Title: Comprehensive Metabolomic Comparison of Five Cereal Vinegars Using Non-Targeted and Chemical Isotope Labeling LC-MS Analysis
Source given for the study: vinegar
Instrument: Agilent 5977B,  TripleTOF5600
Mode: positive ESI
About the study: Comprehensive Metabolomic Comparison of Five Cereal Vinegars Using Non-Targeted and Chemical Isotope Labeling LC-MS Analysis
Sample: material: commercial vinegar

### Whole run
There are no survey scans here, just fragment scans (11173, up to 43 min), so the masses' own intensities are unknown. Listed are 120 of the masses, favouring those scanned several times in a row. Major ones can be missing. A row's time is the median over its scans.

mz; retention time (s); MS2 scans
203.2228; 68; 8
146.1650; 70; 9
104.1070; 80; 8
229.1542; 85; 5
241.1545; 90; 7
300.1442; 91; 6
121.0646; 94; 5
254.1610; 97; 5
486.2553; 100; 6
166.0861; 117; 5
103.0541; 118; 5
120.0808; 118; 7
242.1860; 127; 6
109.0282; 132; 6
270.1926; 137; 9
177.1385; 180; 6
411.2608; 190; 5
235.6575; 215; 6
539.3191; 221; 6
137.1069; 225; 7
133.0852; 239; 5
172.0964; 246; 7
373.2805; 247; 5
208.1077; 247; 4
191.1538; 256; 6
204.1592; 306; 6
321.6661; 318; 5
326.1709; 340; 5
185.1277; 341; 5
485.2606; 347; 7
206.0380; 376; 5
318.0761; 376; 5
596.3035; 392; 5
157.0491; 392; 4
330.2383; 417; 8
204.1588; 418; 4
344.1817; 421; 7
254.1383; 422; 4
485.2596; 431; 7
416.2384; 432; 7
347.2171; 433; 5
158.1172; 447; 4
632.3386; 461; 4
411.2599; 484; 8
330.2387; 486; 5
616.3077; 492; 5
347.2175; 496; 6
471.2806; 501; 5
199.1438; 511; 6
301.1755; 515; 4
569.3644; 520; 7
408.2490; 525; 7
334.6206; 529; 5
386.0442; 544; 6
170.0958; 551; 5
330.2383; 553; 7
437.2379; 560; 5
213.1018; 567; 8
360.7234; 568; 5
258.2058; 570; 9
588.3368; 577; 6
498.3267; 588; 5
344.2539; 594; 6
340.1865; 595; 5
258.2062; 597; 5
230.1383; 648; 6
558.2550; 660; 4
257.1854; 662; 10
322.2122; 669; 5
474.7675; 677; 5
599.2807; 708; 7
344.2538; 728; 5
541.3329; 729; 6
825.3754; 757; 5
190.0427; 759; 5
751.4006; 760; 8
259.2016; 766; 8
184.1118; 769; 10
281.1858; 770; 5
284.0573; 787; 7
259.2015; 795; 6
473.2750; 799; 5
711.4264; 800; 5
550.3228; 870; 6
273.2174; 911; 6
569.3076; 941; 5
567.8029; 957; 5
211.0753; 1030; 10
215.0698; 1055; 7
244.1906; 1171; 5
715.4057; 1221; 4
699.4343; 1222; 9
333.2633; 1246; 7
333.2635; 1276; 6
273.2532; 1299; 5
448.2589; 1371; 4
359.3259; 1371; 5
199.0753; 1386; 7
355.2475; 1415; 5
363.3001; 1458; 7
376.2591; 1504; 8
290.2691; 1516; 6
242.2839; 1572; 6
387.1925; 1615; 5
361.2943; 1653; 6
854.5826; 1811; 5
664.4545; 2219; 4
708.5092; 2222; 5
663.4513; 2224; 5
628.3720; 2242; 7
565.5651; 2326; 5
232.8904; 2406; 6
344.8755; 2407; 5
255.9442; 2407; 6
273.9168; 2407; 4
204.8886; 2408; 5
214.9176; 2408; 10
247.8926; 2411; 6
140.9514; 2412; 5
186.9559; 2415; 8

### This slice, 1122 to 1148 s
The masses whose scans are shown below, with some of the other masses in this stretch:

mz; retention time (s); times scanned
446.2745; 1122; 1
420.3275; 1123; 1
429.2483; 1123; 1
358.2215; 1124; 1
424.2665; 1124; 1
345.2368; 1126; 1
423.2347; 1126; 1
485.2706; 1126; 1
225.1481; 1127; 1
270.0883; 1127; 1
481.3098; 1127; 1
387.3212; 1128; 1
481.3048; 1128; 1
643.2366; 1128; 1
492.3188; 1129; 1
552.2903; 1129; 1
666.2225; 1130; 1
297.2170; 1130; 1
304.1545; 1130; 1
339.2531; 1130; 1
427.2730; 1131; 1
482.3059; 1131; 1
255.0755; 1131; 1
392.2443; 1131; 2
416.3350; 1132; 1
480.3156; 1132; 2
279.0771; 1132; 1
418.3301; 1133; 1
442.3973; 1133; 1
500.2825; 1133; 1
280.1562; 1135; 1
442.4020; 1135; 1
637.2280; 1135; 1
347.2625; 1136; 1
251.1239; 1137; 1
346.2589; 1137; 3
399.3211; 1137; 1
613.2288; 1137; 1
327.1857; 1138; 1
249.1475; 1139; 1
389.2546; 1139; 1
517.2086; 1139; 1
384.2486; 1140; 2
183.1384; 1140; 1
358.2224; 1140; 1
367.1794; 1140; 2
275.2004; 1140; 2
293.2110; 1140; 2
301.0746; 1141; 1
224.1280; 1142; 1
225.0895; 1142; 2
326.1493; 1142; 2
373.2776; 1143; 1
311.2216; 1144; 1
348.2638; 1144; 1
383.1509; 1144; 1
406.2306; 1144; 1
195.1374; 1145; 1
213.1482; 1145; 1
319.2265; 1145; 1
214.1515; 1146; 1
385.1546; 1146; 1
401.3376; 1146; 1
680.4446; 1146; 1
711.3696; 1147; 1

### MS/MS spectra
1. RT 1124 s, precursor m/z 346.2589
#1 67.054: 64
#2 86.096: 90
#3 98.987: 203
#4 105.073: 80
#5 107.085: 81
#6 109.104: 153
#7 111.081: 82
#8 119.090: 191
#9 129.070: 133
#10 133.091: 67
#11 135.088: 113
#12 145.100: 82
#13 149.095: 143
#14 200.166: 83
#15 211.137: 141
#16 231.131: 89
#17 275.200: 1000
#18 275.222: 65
Tentative composition C18H36NO5+.
Peak assignments:
  m/z 275.222 C15H31O4+
  m/z 275.200 C18H27O2+
  m/z 200.166 C11H22NO2+
  m/z 145.100 C11H13+
  m/z 129.070 C10H9+
  m/z 111.081 C7H11O+
  m/z 107.085 C8H11+
  m/z 67.054 C5H7+
Candidates for C18H32O5 [M+NH4]+, with the chance of each:
  0.10 13-F1t-PhytoP, CCCCCC(O)C=CC1C(O)CC(O)C1CCCCC(=O)O
  0.03 6(A)-F1t-PhytoP, CCCCCC1C(O)CC(O)C1C=CC(O)CCCCC(=O)O
  0.03 9-epi-9-F1t-PhytoP, CCC1C(O)CC(O)C1C=CC(O)CCCCCCCC(=O)O
  0.84 none of these

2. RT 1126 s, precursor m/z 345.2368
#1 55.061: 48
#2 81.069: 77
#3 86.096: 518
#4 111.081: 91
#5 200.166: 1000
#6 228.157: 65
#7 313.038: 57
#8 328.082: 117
Small ions: 111.081 C7H11O+, 86.096 C5H12N+. No formula scored well. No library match.

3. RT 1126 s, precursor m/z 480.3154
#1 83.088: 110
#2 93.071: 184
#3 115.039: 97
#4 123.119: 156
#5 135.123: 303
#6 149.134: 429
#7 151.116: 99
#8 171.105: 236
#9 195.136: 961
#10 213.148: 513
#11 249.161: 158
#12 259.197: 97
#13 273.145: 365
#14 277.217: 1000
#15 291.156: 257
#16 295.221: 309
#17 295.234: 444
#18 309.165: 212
Tentative composition C23H46NO9+.

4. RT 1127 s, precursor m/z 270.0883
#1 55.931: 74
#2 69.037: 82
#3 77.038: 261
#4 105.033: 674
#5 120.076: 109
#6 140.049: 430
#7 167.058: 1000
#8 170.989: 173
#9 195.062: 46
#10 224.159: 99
Candidate ion formulas, none certain: C12H17NO4P+, score 0.53; C13H17ClNO3+, score 0.10; C14H12N3O3+, score 0.09. If right, neutral C12H16NO4P, [M+H]+. If C12H17NO4P+: assigned ions: 140.049 C10H6N+, 105.033 C7H5O+, 77.038 C6H5+. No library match.

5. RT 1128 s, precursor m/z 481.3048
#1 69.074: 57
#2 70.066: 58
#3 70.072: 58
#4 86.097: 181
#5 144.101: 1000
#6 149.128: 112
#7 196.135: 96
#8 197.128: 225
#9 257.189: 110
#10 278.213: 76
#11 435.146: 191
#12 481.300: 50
Tentative composition C24H41N4O6+.
Peak assignments:
  m/z 481.300 precursor
  m/z 278.213 C17H28NO2+
  m/z 257.189 C18H25O+
  m/z 197.128 C10H17N2O2+
  m/z 149.128 C6H17N2O2+
  m/z 86.097 C5H12N+
  m/z 70.066 C4H8N+

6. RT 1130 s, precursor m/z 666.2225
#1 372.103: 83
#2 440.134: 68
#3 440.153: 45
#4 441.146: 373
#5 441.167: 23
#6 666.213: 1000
Candidate ion formulas, none certain: C27H40NO18+, score 0.10. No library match.

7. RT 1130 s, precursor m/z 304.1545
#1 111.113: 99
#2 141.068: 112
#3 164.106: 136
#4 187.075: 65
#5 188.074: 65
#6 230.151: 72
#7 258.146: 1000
Tentative composition C17H22NO4+.

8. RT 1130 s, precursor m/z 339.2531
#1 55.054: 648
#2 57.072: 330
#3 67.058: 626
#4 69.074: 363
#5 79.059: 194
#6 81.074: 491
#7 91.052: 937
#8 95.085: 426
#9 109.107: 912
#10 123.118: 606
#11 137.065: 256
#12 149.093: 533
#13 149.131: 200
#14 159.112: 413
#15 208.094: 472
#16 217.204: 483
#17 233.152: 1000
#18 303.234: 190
The ion is C20H35O4+.

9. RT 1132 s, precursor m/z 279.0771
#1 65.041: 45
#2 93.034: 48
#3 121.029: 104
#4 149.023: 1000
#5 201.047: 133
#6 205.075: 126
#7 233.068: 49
Candidate ion formulas, none certain: C13H15N2O3S+, score 0.39. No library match.

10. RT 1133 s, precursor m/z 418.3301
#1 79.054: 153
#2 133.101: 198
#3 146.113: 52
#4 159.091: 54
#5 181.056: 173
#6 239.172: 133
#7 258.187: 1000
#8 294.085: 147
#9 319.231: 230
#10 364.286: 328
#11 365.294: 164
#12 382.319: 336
Tentative composition C26H44NO3+.
Peak assignments:
  m/z 365.294 C22H39NO3+•
  m/z 364.286 C22H38NO3+
  m/z 258.187 C17H24NO+
  m/z 133.101 C10H13+
  m/z 79.054 C6H7+

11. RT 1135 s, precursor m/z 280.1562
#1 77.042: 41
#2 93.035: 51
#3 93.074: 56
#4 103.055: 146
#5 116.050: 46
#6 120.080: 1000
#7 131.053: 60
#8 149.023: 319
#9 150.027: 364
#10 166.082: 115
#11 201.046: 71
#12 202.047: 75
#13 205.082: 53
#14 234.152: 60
Small ions: 120.080 C8H10N+, 103.055 C8H7+. No formula scored well. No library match.

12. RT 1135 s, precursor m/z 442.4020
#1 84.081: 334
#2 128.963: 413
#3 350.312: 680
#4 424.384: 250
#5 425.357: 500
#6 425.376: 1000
Neutral losses: NH3 to 425.376. Small ions: 84.081 C5H10N+. No formula scored well. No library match.

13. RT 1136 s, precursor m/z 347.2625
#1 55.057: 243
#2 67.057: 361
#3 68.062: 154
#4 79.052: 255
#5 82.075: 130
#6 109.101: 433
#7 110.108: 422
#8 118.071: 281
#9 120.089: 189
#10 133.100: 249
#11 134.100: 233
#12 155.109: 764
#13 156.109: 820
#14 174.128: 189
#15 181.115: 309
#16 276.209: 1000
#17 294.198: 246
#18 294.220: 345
Tentative composition C18H36NO5+. The selected precursor is its M+1 isotope peak.

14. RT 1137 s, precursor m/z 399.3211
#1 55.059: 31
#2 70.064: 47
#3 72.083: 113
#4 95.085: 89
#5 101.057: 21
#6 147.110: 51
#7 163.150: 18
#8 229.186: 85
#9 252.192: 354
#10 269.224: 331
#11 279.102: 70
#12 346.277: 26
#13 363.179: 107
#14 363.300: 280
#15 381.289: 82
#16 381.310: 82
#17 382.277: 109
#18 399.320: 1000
Neutral losses: H2O to 381.310, 2 H2O to 363.300. No formula scored well. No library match.

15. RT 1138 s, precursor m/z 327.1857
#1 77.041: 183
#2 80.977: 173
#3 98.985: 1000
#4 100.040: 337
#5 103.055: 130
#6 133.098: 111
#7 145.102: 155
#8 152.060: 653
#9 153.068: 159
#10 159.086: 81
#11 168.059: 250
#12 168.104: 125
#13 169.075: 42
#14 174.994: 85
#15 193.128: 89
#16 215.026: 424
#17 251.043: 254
Small ions: 145.102 C11H13+, 103.055 C8H7+, 100.040 C4H6NO2+. No formula scored well. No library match.

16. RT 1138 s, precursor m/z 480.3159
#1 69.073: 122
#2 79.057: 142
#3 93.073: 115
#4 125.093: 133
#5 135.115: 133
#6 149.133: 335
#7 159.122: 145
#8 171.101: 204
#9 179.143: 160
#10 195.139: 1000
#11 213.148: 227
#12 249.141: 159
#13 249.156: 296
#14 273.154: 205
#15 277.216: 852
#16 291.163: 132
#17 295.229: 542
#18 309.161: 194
The ion is C23H46NO9+.

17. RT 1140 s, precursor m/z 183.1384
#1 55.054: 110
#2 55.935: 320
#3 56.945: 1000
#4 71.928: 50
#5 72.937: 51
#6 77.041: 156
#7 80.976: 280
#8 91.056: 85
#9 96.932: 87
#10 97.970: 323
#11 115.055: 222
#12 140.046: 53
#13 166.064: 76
Small ions: 55.054 C4H7+. No formula scored well. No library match.

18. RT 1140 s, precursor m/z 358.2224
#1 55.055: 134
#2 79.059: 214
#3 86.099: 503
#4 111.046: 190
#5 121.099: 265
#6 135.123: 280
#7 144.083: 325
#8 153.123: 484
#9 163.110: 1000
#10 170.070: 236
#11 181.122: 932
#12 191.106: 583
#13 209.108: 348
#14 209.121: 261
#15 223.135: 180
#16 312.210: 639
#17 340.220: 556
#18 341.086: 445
Small ions: 55.055 C4H7+. No formula scored well. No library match.

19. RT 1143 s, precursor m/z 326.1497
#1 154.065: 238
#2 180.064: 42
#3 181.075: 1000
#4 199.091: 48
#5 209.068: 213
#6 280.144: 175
Tentatively Cc1nc(C(=O)NC(C(=O)O)C(C)C)cc2c1[nH]c1ccccc12 (C18H19N3O3, [M+H]+).
Peak assignments:
  m/z 280.144 C17H18N3O+
  m/z 181.075 C12H9N2+
  m/z 180.064 C9H10NO3+
  m/z 154.065 C11H8N+
Candidates for C18H19N3O3 [M+H]+, with the chance of each:
  0.64 Cc1nc(C(=O)NC(C(=O)O)C(C)C)cc2c1[nH]c1ccccc12
  0.36 none of these

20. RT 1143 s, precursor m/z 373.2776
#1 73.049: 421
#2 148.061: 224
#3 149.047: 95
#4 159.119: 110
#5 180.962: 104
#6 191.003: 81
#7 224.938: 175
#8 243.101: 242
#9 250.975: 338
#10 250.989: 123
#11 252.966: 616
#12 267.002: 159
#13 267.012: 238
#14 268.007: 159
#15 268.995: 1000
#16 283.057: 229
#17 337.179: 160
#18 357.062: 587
No formula scored well. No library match.

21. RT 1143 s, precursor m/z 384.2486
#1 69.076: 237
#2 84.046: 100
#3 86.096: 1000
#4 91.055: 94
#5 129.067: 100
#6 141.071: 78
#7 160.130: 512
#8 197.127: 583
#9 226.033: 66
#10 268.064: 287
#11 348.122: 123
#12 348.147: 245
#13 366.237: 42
Small ions: 91.055 C7H7+, 86.096 C5H12N+, 84.046 C4H6NO+. No formula scored well. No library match.

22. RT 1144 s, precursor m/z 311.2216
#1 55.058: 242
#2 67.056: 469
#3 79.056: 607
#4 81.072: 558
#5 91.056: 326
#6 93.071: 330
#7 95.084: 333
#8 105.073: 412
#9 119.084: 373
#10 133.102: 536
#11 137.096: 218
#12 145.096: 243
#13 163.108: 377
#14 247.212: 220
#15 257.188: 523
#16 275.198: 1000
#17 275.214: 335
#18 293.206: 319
The ion is C18H31O4+. Much of the strong signal is not assigned to this ion.

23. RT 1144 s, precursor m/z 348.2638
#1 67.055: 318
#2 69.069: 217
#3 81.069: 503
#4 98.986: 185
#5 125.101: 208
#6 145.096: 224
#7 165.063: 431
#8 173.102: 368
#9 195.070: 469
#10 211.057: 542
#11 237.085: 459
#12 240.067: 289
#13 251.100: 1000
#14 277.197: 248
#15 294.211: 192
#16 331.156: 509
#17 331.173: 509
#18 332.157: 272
Small ions: 69.069 C5H9+, 67.055 C5H7+. No formula scored well. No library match.

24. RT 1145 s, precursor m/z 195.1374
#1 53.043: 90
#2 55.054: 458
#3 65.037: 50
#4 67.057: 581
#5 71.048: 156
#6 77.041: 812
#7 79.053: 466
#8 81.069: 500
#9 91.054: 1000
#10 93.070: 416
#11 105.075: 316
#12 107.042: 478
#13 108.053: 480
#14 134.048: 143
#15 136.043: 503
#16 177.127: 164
Tentative composition C12H19O2+. This spectrum alone may not be enough to confirm it. Much of the strong signal is not assigned to this ion.

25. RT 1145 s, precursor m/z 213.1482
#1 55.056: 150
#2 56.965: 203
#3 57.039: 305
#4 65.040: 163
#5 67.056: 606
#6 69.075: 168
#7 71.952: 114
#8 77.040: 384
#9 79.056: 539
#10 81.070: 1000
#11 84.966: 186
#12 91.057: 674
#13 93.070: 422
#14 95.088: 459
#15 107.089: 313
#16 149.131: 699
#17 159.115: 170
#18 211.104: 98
Tentative composition C12H21O3+. This spectrum alone may not be enough to confirm it. Much of the strong signal is not assigned to this ion.

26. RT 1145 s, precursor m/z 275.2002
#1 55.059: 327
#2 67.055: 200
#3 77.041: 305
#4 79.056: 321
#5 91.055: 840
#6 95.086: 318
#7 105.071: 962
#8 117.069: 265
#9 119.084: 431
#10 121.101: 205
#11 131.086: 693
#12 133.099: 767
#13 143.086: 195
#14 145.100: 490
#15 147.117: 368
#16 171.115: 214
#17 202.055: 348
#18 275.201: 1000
The ion is C18H27O2+. Another ion of the same compound would help confirm this.
Peak assignments:
  m/z 275.201 precursor
  m/z 147.117 C11H15+
  m/z 143.086 C11H11+
  m/z 131.086 C10H11+
  m/z 121.101 C9H13+
  m/z 105.071 C8H9+
  m/z 95.086 C7H11+
  m/z 91.055 C7H7+
  m/z 67.055 C5H7+

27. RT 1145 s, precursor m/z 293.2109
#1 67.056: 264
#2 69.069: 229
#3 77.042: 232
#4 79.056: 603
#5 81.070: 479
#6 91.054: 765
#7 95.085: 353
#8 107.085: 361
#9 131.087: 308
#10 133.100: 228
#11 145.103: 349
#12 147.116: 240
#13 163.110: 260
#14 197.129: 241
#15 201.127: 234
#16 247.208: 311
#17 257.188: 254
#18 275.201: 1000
The ion is C18H29O3+. Class: Fatty Acyls.
Peak assignments:
  m/z 275.201 C18H27O2+
  m/z 147.116 C11H15+
  m/z 131.087 C10H11+
  m/z 107.085 C8H11+
  m/z 95.085 C7H11+
  m/z 91.054 C7H7+
  m/z 81.070 C6H9+
  m/z 69.069 C5H9+

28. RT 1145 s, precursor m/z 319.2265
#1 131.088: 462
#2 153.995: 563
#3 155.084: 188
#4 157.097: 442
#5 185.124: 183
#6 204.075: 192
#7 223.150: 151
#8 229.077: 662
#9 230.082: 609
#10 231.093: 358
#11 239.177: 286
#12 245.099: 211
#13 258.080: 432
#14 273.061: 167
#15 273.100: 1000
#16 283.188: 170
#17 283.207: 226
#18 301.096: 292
Neutral losses: 2 H2O to 283.207. No formula scored well. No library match.

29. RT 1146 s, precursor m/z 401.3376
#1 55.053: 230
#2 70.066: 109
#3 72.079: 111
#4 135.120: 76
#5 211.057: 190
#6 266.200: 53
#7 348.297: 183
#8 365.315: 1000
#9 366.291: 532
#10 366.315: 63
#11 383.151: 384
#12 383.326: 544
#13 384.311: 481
Neutral losses: NH3 to 384.311. Small ions: 70.066 C4H8N+, 55.053 C4H7+. No formula scored well. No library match.

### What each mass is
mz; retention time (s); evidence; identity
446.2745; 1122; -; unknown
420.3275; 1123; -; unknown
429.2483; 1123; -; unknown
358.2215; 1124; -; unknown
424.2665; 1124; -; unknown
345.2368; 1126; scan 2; unknown
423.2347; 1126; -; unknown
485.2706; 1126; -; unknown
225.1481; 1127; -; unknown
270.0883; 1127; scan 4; unknown
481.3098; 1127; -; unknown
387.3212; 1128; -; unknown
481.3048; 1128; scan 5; tentatively C24H41N4O6+
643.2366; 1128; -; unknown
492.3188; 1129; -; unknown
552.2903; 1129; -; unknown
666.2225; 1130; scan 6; unknown
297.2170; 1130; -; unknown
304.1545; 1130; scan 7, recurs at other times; tentatively C17H22NO4+ (perhaps background, or a peak's tail)
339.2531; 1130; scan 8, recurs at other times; probably C20H35O4+ (perhaps background, or a peak's tail)
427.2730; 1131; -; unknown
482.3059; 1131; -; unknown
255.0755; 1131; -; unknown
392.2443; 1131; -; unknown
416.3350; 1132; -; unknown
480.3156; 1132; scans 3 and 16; tentatively C23H46NO9+
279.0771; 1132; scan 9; unknown
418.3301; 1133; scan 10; tentatively C26H44NO3+
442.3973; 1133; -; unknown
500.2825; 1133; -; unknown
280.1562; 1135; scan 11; unknown
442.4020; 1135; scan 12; unknown
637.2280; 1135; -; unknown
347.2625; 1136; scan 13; perhaps an isotope peak of C18H36NO5+
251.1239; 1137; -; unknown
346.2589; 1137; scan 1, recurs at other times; tentatively C18H36NO5+ (perhaps background, or a peak's tail)
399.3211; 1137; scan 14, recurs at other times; unknown (perhaps background, or a peak's tail)
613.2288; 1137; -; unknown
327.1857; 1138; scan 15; unknown
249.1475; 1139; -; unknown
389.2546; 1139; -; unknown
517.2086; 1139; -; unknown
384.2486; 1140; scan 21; unknown
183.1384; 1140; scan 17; unknown
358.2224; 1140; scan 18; unknown
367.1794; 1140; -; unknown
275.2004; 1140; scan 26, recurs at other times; probably C18H27O2+ (perhaps background, or a peak's tail)
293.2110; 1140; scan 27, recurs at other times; C18H29O3+ (perhaps background, or a peak's tail)
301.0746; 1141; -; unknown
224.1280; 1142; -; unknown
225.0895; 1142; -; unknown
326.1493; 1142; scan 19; tentatively Cc1nc(C(=O)NC(C(=O)O)C(C)C)cc2c1[nH]c1ccccc12, C18H19N3O3 [M+H]+
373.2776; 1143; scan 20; unknown
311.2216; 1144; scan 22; probably C18H31O4+ (the spectrum may be mixed)
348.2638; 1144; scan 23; unknown
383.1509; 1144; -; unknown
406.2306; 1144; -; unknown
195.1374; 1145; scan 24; tentatively C12H19O2+ (the spectrum may be mixed)
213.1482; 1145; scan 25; tentatively C12H21O3+ (the spectrum may be mixed)
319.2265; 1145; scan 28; unknown
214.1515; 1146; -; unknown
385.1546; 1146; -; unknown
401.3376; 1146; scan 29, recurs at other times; unknown (perhaps background, or a peak's tail)
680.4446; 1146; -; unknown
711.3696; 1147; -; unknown